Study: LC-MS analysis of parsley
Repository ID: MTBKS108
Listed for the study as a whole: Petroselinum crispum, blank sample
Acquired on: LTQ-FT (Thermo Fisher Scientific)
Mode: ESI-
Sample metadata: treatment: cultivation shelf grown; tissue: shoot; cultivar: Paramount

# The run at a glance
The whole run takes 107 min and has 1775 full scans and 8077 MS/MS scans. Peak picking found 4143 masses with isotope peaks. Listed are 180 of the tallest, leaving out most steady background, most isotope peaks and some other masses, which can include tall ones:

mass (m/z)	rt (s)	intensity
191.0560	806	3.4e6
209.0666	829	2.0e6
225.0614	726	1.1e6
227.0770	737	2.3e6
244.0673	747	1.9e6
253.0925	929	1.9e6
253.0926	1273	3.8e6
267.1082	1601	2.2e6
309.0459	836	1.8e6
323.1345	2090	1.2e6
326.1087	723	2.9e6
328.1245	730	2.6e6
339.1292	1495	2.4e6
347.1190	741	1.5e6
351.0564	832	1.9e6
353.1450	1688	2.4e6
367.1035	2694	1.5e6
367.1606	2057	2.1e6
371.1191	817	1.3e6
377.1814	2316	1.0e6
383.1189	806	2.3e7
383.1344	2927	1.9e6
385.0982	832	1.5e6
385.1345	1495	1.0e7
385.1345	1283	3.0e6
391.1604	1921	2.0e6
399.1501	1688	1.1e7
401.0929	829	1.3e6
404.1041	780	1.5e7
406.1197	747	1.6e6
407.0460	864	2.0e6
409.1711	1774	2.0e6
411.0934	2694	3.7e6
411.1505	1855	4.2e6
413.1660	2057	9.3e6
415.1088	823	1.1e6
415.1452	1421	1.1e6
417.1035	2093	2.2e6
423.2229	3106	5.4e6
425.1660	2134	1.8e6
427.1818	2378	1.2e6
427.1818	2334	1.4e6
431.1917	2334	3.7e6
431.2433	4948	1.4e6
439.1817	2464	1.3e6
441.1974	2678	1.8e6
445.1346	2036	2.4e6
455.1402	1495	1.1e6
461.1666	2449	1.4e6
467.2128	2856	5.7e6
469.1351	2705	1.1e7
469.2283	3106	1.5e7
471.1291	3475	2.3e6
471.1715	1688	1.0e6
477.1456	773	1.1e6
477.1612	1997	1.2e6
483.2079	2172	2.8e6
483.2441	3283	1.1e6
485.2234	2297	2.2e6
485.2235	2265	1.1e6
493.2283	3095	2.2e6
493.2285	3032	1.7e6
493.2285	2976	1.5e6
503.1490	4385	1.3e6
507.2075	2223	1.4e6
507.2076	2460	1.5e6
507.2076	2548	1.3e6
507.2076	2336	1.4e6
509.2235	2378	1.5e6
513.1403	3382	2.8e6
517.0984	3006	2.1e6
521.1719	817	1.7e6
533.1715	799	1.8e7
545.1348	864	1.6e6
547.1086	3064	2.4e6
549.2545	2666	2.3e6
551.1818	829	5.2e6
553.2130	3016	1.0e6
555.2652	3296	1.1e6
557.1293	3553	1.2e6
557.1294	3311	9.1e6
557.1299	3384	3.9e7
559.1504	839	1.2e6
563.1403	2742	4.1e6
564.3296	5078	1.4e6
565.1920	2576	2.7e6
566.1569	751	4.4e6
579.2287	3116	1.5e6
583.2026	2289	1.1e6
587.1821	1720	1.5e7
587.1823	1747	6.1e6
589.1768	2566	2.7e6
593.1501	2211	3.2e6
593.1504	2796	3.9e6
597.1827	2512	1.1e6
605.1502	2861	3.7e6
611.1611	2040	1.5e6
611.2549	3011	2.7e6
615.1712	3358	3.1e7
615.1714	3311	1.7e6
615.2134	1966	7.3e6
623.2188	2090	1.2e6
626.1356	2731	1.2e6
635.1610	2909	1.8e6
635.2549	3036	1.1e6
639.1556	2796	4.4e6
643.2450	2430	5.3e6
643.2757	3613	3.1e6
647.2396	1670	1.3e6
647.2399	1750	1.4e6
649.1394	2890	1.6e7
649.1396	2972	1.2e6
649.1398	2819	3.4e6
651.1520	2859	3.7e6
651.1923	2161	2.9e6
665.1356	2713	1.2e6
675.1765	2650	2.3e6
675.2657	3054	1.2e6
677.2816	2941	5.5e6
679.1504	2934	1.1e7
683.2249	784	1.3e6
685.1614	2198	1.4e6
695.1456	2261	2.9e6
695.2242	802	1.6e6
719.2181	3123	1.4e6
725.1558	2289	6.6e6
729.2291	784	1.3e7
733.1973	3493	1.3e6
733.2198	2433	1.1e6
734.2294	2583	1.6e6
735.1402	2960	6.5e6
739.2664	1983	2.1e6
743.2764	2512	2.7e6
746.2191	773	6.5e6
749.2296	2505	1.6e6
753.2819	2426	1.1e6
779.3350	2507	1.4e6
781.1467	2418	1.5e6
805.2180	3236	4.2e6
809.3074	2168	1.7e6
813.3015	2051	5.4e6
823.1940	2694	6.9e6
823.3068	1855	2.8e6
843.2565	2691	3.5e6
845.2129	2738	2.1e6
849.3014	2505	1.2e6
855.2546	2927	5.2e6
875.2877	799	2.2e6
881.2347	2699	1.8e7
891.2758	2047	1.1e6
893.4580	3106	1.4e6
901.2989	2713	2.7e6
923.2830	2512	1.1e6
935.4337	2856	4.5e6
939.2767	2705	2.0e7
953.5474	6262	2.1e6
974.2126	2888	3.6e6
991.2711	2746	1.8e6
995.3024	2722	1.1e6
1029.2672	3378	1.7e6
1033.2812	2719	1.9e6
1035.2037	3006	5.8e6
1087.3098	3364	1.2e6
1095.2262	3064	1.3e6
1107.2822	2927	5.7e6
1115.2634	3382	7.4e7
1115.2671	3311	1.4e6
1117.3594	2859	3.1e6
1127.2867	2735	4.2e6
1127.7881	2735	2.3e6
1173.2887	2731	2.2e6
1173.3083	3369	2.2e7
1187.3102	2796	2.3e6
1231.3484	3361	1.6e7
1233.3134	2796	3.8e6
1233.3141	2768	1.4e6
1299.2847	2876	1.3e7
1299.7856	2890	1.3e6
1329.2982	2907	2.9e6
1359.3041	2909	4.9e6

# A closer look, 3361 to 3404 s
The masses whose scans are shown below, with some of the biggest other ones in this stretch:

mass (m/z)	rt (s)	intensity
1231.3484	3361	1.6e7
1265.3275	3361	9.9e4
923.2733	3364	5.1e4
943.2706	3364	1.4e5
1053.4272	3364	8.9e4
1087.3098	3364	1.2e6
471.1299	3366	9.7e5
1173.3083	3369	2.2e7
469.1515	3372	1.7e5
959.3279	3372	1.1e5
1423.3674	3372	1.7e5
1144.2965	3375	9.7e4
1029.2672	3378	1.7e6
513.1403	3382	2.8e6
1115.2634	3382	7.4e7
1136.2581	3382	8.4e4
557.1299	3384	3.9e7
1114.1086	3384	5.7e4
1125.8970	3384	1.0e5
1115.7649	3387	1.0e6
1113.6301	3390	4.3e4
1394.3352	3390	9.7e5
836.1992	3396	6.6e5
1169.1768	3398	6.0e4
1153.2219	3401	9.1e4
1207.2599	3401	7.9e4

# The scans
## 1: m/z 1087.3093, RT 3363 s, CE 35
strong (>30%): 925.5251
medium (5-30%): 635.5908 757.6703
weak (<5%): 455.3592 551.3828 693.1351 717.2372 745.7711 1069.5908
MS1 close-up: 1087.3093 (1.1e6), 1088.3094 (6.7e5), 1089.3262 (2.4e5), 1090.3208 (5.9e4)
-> Ion formula probably C54H55O24-. Much of the strong signal is not assigned to this ion.

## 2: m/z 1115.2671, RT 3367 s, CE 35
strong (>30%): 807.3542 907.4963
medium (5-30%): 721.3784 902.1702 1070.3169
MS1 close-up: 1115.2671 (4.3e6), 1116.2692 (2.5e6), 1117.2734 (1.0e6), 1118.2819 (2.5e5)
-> Ion formula probably C54H51O26-. A better scan would help confirm this. Much of the strong signal is not assigned to this ion.

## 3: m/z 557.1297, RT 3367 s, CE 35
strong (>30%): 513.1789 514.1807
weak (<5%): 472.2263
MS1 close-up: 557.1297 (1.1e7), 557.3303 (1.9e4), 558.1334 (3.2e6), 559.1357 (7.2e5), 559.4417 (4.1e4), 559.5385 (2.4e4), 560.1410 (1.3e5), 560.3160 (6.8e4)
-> Ion formula probably C27H25O13-. A better scan would help confirm this. Much of the strong signal is not assigned to this ion.

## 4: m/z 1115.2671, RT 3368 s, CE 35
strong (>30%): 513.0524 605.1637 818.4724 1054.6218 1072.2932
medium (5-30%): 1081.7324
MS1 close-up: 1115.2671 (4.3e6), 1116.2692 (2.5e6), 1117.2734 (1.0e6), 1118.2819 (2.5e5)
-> Ion formula probably C54H51O26-. A better scan would help confirm this. Much of the strong signal is not assigned to this ion.

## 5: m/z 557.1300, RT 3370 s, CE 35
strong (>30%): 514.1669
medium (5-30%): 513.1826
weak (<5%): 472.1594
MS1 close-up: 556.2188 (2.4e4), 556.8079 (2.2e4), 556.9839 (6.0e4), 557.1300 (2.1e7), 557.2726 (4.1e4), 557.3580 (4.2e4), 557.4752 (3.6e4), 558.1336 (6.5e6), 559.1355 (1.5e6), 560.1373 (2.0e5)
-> Ion formula probably C27H25O13-. A better scan would help confirm this. Much of the strong signal is not assigned to this ion.

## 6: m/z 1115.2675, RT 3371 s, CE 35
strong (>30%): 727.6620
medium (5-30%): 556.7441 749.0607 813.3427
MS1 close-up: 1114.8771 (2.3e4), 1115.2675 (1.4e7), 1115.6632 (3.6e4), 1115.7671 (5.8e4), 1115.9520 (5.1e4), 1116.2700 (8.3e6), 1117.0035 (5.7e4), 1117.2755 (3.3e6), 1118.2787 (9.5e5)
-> Ion formula probably C54H51O26-. Much of the strong signal is not assigned to this ion.

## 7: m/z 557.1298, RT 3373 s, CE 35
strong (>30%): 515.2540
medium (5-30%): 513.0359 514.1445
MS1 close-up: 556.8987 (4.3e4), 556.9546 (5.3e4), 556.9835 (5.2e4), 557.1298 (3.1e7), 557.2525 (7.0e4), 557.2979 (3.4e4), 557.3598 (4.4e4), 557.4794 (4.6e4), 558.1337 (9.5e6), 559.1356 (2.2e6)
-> Ion formula probably C27H25O13-. A better scan would help confirm this. Much of the strong signal is not assigned to this ion.

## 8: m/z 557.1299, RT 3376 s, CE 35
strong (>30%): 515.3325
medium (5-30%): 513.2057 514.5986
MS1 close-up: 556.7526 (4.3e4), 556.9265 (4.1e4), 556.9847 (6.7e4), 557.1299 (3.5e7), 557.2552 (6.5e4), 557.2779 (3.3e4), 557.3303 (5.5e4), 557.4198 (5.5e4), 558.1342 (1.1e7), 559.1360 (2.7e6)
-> Ion formula probably C27H25O13-. A better scan would help confirm this. Much of the strong signal is not assigned to this ion.

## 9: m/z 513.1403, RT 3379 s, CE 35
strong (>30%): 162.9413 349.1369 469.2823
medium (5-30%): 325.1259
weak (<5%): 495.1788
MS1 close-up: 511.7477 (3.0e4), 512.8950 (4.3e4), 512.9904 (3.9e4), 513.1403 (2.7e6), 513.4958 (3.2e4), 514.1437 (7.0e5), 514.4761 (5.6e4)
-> Ion formula C26H25O11-; adduct and structure open. A better scan would help confirm this. Much of the strong signal is not assigned to this ion.

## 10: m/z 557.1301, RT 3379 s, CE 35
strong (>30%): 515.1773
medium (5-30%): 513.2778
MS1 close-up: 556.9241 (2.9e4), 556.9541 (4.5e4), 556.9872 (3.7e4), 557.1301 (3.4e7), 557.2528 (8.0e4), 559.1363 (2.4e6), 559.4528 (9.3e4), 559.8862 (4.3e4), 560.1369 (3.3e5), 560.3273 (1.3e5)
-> Ion formula probably C27H25O13-. A better scan would help confirm this. Much of the strong signal is not assigned to this ion.

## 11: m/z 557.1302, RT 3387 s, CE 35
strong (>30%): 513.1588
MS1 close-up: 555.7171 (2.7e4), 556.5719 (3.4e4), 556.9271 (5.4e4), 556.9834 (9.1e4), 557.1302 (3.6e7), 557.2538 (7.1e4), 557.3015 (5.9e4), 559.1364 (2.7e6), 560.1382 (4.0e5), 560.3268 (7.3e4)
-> Ion formula probably C27H25O13-. A better scan would help confirm this. Much of the strong signal is not assigned to this ion.

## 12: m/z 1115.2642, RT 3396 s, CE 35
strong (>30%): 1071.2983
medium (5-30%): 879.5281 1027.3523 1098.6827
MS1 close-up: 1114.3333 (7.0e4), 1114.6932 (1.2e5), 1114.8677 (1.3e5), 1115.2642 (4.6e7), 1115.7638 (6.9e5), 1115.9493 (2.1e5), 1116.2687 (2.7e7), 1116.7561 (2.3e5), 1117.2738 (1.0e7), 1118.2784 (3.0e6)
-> Ion formula probably C54H51O26-. This ion alone may not settle the call. Much of the strong signal is not assigned to this ion.

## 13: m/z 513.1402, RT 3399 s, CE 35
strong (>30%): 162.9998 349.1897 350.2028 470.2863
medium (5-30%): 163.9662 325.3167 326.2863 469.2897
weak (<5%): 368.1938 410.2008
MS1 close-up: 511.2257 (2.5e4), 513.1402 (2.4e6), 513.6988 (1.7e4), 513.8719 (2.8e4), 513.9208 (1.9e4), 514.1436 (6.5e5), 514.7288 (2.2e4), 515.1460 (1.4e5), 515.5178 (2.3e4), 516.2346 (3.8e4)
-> Ion formula C26H25O11-; adduct and structure open. A better scan would help confirm this. Much of the strong signal is not assigned to this ion.

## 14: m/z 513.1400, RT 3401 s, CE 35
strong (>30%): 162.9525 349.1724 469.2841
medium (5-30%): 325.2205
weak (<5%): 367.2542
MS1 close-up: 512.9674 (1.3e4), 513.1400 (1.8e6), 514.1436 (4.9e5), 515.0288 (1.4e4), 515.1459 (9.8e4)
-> Ion formula C26H25O11-; adduct and structure open. A better scan would help confirm this. Much of the strong signal is not assigned to this ion.

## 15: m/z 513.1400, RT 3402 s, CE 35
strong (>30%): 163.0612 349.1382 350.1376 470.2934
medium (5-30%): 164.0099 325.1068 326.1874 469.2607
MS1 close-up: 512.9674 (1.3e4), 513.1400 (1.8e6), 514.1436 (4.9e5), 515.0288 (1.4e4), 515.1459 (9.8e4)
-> Ion formula C26H25O11-; adduct and structure open. A better scan would help confirm this.

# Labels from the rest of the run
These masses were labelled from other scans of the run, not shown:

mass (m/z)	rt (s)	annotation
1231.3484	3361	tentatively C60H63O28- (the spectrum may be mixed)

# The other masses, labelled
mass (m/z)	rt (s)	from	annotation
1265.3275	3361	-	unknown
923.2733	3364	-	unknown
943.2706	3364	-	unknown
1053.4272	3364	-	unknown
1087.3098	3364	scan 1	tentatively C54H55O24- (the spectrum may be mixed)
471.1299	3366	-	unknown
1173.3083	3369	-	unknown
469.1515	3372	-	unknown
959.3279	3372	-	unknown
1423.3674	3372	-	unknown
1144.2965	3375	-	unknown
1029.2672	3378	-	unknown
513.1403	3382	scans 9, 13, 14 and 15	probably C26H25O11- (the spectrum may be mixed)
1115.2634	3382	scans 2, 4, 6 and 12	tentatively C54H51O26- (the spectrum may be mixed)
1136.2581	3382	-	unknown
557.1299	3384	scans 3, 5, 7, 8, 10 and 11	tentatively C27H25O13- (the spectrum may be mixed)
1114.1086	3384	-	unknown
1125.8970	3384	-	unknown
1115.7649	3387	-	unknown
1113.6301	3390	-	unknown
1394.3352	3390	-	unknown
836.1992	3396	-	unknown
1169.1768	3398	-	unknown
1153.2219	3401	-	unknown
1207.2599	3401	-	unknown